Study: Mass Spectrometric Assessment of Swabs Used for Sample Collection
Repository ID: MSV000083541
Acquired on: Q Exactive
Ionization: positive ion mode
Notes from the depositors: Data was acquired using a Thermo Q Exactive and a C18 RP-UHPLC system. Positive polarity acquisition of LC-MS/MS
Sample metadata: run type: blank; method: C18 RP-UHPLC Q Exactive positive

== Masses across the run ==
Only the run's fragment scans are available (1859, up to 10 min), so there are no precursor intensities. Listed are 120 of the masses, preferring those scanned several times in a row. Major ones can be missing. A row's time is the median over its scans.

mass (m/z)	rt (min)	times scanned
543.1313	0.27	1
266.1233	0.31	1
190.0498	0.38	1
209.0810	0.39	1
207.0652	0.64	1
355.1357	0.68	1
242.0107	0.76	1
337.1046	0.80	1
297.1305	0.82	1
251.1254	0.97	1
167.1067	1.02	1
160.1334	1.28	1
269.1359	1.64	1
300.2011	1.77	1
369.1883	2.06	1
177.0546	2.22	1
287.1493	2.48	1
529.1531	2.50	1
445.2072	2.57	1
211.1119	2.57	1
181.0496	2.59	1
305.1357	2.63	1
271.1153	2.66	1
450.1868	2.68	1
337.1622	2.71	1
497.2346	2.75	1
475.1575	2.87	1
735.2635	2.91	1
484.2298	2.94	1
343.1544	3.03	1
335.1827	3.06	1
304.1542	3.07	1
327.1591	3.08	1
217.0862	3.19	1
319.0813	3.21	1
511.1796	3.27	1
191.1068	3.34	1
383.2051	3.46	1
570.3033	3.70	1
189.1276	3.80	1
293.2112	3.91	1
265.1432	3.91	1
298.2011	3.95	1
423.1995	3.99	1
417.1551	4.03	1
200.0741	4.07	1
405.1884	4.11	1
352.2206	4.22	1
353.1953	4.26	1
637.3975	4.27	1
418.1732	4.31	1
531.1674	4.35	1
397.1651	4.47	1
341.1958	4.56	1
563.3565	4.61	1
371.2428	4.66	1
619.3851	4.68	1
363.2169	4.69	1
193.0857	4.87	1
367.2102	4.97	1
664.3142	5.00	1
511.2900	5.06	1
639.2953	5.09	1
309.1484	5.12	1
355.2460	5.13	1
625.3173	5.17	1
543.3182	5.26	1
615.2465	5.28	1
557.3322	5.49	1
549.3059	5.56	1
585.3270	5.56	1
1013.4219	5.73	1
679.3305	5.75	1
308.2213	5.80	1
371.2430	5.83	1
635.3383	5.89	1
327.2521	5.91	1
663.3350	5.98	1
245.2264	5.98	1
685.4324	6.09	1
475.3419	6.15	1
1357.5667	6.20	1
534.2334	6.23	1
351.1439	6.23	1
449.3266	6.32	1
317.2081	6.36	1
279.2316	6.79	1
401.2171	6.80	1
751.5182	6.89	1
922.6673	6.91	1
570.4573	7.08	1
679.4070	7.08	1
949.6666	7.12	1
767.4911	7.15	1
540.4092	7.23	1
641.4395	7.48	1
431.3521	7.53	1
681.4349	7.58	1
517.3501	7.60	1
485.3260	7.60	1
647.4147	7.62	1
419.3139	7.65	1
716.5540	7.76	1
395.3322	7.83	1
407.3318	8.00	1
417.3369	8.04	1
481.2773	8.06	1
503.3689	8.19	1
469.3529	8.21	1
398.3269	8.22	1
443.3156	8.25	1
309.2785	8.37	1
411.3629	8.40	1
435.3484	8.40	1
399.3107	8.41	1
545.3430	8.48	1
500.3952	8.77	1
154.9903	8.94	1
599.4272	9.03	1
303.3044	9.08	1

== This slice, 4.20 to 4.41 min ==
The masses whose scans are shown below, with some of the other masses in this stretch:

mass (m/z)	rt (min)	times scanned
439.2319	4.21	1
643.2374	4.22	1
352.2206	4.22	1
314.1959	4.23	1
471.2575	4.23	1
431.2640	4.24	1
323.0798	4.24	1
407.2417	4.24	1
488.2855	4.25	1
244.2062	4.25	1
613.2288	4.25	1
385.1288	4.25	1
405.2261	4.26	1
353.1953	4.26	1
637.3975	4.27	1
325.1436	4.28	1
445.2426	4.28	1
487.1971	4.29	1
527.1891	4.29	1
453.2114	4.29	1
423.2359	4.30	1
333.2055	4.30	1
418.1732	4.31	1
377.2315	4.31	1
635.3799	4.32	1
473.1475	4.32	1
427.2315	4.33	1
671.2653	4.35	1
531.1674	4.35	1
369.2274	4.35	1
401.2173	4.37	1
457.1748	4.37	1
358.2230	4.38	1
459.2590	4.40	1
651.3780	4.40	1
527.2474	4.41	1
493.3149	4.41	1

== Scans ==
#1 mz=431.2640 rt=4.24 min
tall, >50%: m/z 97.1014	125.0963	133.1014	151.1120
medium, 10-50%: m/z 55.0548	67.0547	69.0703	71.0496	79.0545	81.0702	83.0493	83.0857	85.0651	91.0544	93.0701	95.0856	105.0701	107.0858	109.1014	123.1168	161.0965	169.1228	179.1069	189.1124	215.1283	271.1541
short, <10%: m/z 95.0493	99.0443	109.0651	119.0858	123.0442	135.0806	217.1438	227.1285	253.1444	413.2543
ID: C22H39O8+; most likely C22H38O8 as [M+H]+. No structure assigned. (p = 0.81).
Peaks:
55.0548 = C4H7+
67.0547 = C5H7+
69.0703 = C5H9+
71.0496 = C4H7O+
79.0545 = C6H7+
81.0702 = C6H9+
83.0493 = C5H7O+
83.0857 = C6H11+
85.0651 = C5H9O+
91.0544 = C7H7+
93.0701 = C7H9+
95.0493 = C6H7O+
95.0856 = C7H11+
97.1014 = C7H13+
99.0443 = C5H7O2+
105.0701 = C8H9+
107.0858 = C8H11+
109.0651 = C7H9O+
109.1014 = C8H13+
119.0858 = C9H11+
123.0442 = C7H7O2+
123.1168 = C9H15+
135.0806 = C9H11O+
151.1120 = C10H15O+
161.0965 = C11H13O+
169.1228 = C10H17O2+
179.1069 = C11H15O2+
189.1124 = C9H17O4+
215.1283 = C11H19O4+
217.1438 = C11H21O4+
227.1285 = C12H19O4+
253.1444 = C14H21O4+
271.1541 = C14H23O5+
413.2543 = C22H37O7+ (loss of H2O)

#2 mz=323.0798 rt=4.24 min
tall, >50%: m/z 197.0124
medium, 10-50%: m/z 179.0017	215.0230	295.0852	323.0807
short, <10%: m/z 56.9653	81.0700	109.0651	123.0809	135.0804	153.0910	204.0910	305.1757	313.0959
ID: Reads as metal adduct ion. This scan alone may not settle the call. (p = 0.69)

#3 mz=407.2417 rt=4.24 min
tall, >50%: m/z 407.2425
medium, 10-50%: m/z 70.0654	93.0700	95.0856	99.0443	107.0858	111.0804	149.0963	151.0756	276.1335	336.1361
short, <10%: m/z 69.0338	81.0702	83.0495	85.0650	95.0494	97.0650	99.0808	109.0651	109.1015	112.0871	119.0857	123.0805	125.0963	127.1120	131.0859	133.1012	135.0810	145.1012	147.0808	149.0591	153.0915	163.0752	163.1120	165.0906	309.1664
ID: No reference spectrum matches. No formula scored well. Low-mass fragments fit 163.1120 C11H15O+, 149.0963 C10H13O+, 145.1012 C11H13+, 135.0810 C9H11O+, 131.0859 C10H11+, 127.1120 C8H15O+, 123.0805 C8H11O+, 119.0857 C9H11+, 112.0871 C5H10N3+, 109.1015 C8H13+, 109.0651 C7H9O+, 107.0858 C8H11+, 99.0808 C6H11O+, 99.0443 C5H7O2+, 97.0650 C6H9O+, 95.0856 C7H11+, 95.0494 C6H7O+, 93.0700 C7H9+, 85.0650 C5H9O+, 83.0495 C5H7O+, 81.0702 C6H9+, 70.0654 C4H8N+, 69.0338 C4H5O+. Commonly read as 70.0654 (proline immonium), though other structures fit.

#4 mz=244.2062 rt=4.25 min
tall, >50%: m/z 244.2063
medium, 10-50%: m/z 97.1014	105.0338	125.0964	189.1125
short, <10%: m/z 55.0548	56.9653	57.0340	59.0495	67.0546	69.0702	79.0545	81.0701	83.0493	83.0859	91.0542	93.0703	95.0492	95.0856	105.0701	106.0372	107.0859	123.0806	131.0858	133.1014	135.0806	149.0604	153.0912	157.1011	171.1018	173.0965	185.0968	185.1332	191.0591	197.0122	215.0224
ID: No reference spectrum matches. No formula scored well. Mass differences fit C3H9N to 185.1332. Low-mass fragments fit 157.1011 C12H13+, 131.0858 C10H11+, 107.0859 C8H11+, 105.0701 C8H9+, 97.1014 C7H13+, 95.0856 C7H11+, 93.0703 C7H9+, 91.0542 C7H7+, 83.0859 C6H11+, 81.0701 C6H9+, 79.0545 C6H7+, 69.0702 C5H9+, 67.0546 C5H7+, 55.0548 C4H7+.

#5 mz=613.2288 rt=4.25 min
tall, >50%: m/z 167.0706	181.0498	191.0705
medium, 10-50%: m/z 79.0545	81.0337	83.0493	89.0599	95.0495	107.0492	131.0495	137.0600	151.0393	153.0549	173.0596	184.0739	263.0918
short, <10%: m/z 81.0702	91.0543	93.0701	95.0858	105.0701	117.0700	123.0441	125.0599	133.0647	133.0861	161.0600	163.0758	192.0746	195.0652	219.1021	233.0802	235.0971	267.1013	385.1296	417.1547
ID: C32H37O12+; most likely C32H36O12 as [M+H]+. No structure assigned. (p = 0.88).
Peaks:
79.0545 = C6H7+
81.0337 = C5H5O+
81.0702 = C6H9+
83.0493 = C5H7O+
89.0599 = C4H9O2+
91.0543 = C7H7+
93.0701 = C7H9+
95.0495 = C6H7O+
95.0858 = C7H11+
105.0701 = C8H9+
107.0492 = C7H7O+
117.0700 = C9H9+
123.0441 = C7H7O2+
125.0599 = C7H9O2+
131.0495 = C9H7O+
133.0647 = C9H9O+
137.0600 = C8H9O2+
151.0393 = C8H7O3+
153.0549 = C8H9O3+
161.0600 = C10H9O2+
163.0758 = C10H11O2+
167.0706 = C9H11O3+
173.0596 = C11H9O2+
181.0498 = C9H9O4+
191.0705 = C11H11O3+
195.0652 = C10H11O4+
219.1021 = C13H15O3+
233.0802 = C13H13O4+
235.0971 = C13H15O4+
263.0918 = C14H15O5+
267.1013 = C17H15O3+
385.1296 = C21H21O7+
417.1547 = C22H25O8+

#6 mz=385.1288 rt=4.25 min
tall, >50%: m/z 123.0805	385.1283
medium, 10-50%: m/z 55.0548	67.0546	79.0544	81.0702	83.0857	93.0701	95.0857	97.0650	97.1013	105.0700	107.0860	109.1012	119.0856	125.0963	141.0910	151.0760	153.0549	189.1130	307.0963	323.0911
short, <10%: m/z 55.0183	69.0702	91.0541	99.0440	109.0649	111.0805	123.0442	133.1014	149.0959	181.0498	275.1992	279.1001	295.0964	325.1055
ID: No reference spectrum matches. Tentative formulas, best first: C21H21O7+, score 0.85. The first would be C21H20O7 as [M+H]+. If C21H21O7+: assigned ions: 323.0911 C19H15O5+, 307.0963 C19H15O4+, 295.0964 C18H15O4+, 181.0498 C9H9O4+, 153.0549 C8H9O3+, 151.0760 C9H11O2+, 149.0959 C10H13O+, 141.0910 C8H13O2+, 123.0805 C8H11O+, 123.0442 C7H7O2+, 119.0856 C9H11+, 111.0805 C7H11O+, 109.1012 C8H13+, 109.0649 C7H9O+, 107.0860 C8H11+, 105.0700 C8H9+, 99.0440 C5H7O2+, 97.1013 C7H13+, 97.0650 C6H9O+, 95.0857 C7H11+, 93.0701 C7H9+, 91.0541 C7H7+, 83.0857 C6H11+, 81.0702 C6H9+, 79.0544 C6H7+, 69.0702 C5H9+, 67.0546 C5H7+, 55.0548 C4H7+, 55.0183 C3H3O+.

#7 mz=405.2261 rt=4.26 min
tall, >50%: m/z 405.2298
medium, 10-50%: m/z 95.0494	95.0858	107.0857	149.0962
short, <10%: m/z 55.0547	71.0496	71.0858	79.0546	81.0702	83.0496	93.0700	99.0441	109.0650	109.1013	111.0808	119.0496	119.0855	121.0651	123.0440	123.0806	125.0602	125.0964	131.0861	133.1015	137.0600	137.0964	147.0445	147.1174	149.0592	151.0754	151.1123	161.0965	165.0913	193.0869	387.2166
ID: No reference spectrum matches. No formula scored well. Mass differences fit H2O to 387.2166. Low-mass fragments fit 151.1123 C10H15O+, 149.0962 C10H13O+, 147.1174 C11H15+, 137.0964 C9H13O+, 131.0861 C10H11+, 125.0602 C7H9O2+, 123.0806 C8H11O+, 121.0651 C8H9O+, 119.0855 C9H11+, 111.0808 C7H11O+, 109.1013 C8H13+, 109.0650 C7H9O+, 107.0857 C8H11+, 99.0441 C5H7O2+, 95.0858 C7H11+, 95.0494 C6H7O+, 93.0700 C7H9+, 83.0496 C5H7O+, 81.0702 C6H9+, 79.0546 C6H7+, 71.0858 C5H11+, 71.0496 C4H7O+, 55.0547 C4H7+.

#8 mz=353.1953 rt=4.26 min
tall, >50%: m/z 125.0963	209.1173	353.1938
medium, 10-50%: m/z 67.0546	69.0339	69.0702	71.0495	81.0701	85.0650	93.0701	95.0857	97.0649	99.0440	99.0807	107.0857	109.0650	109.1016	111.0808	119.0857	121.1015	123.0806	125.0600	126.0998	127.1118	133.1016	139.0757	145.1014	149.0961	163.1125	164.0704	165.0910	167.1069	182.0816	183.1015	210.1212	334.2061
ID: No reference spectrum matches. No formula scored well. Low-mass fragments fit 163.1125 C11H15O+, 145.1014 C11H13+, 127.1118 C8H15O+, 125.0600 C7H9O2+, 123.0806 C8H11O+, 119.0857 C9H11+, 111.0808 C7H11O+, 109.1016 C8H13+, 109.0650 C7H9O+, 107.0857 C8H11+, 99.0807 C6H11O+, 99.0440 C5H7O2+, 97.0649 C6H9O+, 95.0857 C7H11+, 93.0701 C7H9+, 85.0650 C5H9O+, 81.0701 C6H9+, 71.0495 C4H7O+, 69.0702 C5H9+, 69.0339 C4H5O+, 67.0546 C5H7+.

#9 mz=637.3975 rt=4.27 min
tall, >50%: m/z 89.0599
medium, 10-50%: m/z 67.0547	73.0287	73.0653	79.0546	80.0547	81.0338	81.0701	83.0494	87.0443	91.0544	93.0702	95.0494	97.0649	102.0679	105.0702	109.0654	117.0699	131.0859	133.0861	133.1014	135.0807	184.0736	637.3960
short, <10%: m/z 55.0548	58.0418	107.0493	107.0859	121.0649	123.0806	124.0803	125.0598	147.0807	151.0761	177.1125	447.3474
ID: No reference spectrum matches. Tentative formulas, best first: C35H57O10+, score 0.13. Low-mass fragments fit 151.0761 C9H11O2+, 135.0807 C9H11O+, 131.0859 C10H11+, 125.0598 C7H9O2+, 123.0806 C8H11O+, 121.0649 C8H9O+, 117.0699 C9H9+, 109.0654 C7H9O+, 107.0859 C8H11+, 107.0493 C7H7O+, 105.0702 C8H9+, 97.0649 C6H9O+, 95.0494 C6H7O+, 93.0702 C7H9+, 91.0544 C7H7+, 89.0599 C4H9O2+, 87.0443 C4H7O2+, 83.0494 C5H7O+, 81.0701 C6H9+, 81.0338 C5H5O+, 79.0546 C6H7+, 73.0653 C4H9O+, 73.0287 C3H5O2+, 67.0547 C5H7+, 55.0548 C4H7+. Commonly read as 91.0544 (benzyl or tropylium), 89.0599 (polyethylene glycol unit), though other structures fit.

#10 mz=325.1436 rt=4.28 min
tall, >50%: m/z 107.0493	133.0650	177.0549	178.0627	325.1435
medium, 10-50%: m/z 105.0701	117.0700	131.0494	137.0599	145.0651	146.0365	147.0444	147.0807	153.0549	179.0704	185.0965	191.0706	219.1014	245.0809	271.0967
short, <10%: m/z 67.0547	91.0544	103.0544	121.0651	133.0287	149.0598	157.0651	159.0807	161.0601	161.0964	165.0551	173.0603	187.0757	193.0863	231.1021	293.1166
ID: The ion is C20H21O4+. (p = 0.99).
Peaks:
67.0547 = C5H7+
91.0544 = C7H7+
103.0544 = C8H7+
105.0701 = C8H9+
107.0493 = C7H7O+
117.0700 = C9H9+
121.0651 = C8H9O+
131.0494 = C9H7O+
133.0287 = C8H5O2+
133.0650 = C9H9O+
137.0599 = C8H9O2+
145.0651 = C10H9O+
146.0365 = C9H6O2+•
147.0444 = C9H7O2+
147.0807 = C10H11O+
149.0598 = C9H9O2+
153.0549 = C8H9O3+
157.0651 = C11H9O+
159.0807 = C11H11O+
161.0601 = C10H9O2+
161.0964 = C11H13O+
165.0551 = C9H9O3+
173.0603 = C11H9O2+
177.0549 = C10H9O3+
178.0627 = C10H10O3+•
179.0704 = C10H11O3+
185.0965 = C13H13O+
187.0757 = C12H11O2+
191.0706 = C11H11O3+
193.0863 = C11H13O3+
219.1014 = C13H15O3+
231.1021 = C14H15O3+ (loss of C6H6O)
245.0809 = C14H13O4+ (loss of C6H8)
271.0967 = C16H15O4+ (loss of C4H6)
293.1166 = C19H17O3+ (loss of CH4O)
325.1435 = C20H21O4+ (precursor)

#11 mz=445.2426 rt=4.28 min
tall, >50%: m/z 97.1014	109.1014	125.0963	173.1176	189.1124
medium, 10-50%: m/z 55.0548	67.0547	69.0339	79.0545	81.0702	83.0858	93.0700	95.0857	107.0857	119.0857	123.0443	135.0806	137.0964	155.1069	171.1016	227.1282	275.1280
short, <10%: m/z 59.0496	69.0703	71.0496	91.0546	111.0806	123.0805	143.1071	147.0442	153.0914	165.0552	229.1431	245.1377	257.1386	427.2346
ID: C22H37O9+; most likely C22H36O9 as [M+H]+. No structure assigned. (p = 0.72).
Peaks:
55.0548 = C4H7+
59.0496 = C3H7O+
67.0547 = C5H7+
69.0339 = C4H5O+
69.0703 = C5H9+
71.0496 = C4H7O+
79.0545 = C6H7+
81.0702 = C6H9+
83.0858 = C6H11+
91.0546 = C7H7+
93.0700 = C7H9+
95.0857 = C7H11+
97.1014 = C7H13+
107.0857 = C8H11+
109.1014 = C8H13+
111.0806 = C7H11O+
119.0857 = C9H11+
123.0443 = C7H7O2+
123.0805 = C8H11O+
135.0806 = C9H11O+
137.0964 = C9H13O+
143.1071 = C8H15O2+
147.0442 = C9H7O2+
153.0914 = C9H13O2+
155.1069 = C9H15O2+
165.0552 = C9H9O3+
171.1016 = C9H15O3+
173.1176 = C9H17O3+
189.1124 = C9H17O4+
227.1282 = C12H19O4+
229.1431 = C12H21O4+
245.1377 = C12H21O5+
257.1386 = C13H21O5+
427.2346 = C22H35O8+ (loss of H2O)

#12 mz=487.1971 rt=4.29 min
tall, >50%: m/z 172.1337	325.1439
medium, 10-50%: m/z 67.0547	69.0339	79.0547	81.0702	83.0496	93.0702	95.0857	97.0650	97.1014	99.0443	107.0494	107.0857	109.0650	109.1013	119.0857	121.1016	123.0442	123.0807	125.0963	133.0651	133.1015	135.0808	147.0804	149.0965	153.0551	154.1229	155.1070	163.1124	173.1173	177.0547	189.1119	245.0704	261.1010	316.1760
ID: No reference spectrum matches. No formula scored well. Mass differences fit C6H10O5 to 325.1439. Low-mass fragments fit 172.1337 C9H18NO2+, 163.1124 C11H15O+, 155.1070 C9H15O2+, 154.1229 C9H16NO+, 153.0551 C8H9O3+, 149.0965 C10H13O+, 135.0808 C9H11O+, 123.0807 C8H11O+, 123.0442 C7H7O2+, 119.0857 C9H11+, 109.1013 C8H13+, 109.0650 C7H9O+, 107.0857 C8H11+, 107.0494 C7H7O+, 99.0443 C5H7O2+, 97.1014 C7H13+, 97.0650 C6H9O+, 95.0857 C7H11+, 93.0702 C7H9+, 83.0496 C5H7O+, 81.0702 C6H9+, 79.0547 C6H7+, 69.0339 C4H5O+, 67.0547 C5H7+.

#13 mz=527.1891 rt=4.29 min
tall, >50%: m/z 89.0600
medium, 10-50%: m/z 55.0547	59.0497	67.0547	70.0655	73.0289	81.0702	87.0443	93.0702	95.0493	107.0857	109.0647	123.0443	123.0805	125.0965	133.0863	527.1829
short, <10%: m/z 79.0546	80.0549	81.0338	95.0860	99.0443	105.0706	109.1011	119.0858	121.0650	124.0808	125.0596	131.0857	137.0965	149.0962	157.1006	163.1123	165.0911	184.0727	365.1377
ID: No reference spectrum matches. No formula scored well. Low-mass fragments fit 163.1123 C11H15O+, 157.1006 C12H13+, 149.0962 C10H13O+, 137.0965 C9H13O+, 131.0857 C10H11+, 123.0805 C8H11O+, 123.0443 C7H7O2+, 121.0650 C8H9O+, 119.0858 C9H11+, 109.1011 C8H13+, 107.0857 C8H11+, 105.0706 C8H9+, 99.0443 C5H7O2+, 95.0860 C7H11+, 95.0493 C6H7O+, 93.0702 C7H9+, 89.0600 C4H9O2+, 87.0443 C4H7O2+, 81.0702 C6H9+, 81.0338 C5H5O+, 79.0546 C6H7+, 73.0289 C3H5O2+, 70.0655 C4H8N+, 67.0547 C5H7+, 59.0497 C3H7O+, 55.0547 C4H7+. Commonly read as 89.0600 (polyethylene glycol unit), 70.0655 (proline immonium), though other structures fit.

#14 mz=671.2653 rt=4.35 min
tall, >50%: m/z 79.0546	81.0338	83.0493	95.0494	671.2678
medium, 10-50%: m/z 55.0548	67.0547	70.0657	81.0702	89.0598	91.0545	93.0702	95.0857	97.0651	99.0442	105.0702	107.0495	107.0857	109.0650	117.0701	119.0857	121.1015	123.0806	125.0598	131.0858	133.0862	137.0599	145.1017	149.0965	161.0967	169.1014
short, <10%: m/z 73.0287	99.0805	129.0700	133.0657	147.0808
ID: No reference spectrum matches. Tentative formulas, best first: C30H43N2O15+, score 0.20. Low-mass fragments fit 169.1014 C13H13+, 149.0965 C10H13O+, 145.1017 C11H13+, 131.0858 C10H11+, 129.0700 C10H9+, 125.0598 C7H9O2+, 123.0806 C8H11O+, 119.0857 C9H11+, 117.0701 C9H9+, 109.0650 C7H9O+, 107.0857 C8H11+, 107.0495 C7H7O+, 105.0702 C8H9+, 99.0805 C6H11O+, 99.0442 C5H7O2+, 97.0651 C6H9O+, 95.0857 C7H11+, 95.0494 C6H7O+, 93.0702 C7H9+, 91.0545 C7H7+, 89.0598 C4H9O2+, 83.0493 C5H7O+, 81.0702 C6H9+, 81.0338 C5H5O+, 79.0546 C6H7+, 73.0287 C3H5O2+, 70.0657 C4H8N+, 67.0547 C5H7+, 55.0548 C4H7+. Commonly read as 91.0545 (benzyl or tropylium), 89.0598 (polyethylene glycol unit), though other structures fit.

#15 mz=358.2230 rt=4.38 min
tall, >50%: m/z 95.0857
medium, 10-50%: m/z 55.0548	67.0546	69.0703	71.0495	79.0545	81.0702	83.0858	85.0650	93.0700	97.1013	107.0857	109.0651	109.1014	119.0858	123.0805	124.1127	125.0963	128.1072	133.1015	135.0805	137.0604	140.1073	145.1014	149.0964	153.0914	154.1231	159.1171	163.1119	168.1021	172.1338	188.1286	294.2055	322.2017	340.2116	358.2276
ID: Ion C18H32NO6+; neutral C18H31NO6, RDBE 4; structure open.
Peaks:
55.0548 = C4H7+
67.0546 = C5H7+
69.0703 = C5H9+
71.0495 = C4H7O+
79.0545 = C6H7+
81.0702 = C6H9+
83.0858 = C6H11+
85.0650 = C5H9O+
93.0700 = C7H9+
95.0857 = C7H11+
97.1013 = C7H13+
107.0857 = C8H11+
109.0651 = C7H9O+
109.1014 = C8H13+
119.0858 = C9H11+
123.0805 = C8H11O+
124.1127 = C8H14N+
128.1072 = C7H14NO+
135.0805 = C9H11O+
137.0604 = C8H9O2+
140.1073 = C8H14NO+
145.1014 = C11H13+
149.0964 = C10H13O+
153.0914 = C9H13O2+
154.1231 = C9H16NO+
159.1171 = C12H15+
163.1119 = C11H15O+
168.1021 = C9H14NO2+
172.1338 = C9H18NO2+
188.1286 = C9H18NO3+
294.2055 = C17H28NO3+ (loss of CH2O2 + H2O)
322.2017 = C18H28NO4+ (loss of 2 H2O)
340.2116 = C18H30NO5+ (loss of H2O)

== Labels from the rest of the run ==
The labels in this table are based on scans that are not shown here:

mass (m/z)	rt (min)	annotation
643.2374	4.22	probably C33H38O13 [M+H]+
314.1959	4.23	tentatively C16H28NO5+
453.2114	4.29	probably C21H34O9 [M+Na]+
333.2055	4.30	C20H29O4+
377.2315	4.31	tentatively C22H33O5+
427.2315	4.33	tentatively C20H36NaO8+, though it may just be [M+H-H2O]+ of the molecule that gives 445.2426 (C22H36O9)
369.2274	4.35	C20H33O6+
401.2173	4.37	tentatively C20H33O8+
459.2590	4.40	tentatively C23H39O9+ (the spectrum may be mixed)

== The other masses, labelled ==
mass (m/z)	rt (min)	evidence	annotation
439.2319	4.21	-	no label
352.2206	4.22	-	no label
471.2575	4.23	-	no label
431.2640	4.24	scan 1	probably C22H38O8 [M+H]+
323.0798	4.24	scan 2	probably a metal adduct ion
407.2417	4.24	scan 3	no label
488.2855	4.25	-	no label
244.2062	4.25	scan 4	no label
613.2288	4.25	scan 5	probably C32H36O12 [M+H]+
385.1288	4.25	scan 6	no label
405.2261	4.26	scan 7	no label
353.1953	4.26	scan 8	no label
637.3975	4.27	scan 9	no label
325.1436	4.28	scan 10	C20H21O4+
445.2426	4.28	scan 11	probably C22H36O9 [M+H]+
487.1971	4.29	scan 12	no label
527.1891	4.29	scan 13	no label
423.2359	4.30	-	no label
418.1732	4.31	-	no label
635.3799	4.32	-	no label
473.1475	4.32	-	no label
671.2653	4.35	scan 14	no label
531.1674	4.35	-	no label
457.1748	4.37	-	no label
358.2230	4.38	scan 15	C18H32NO6+
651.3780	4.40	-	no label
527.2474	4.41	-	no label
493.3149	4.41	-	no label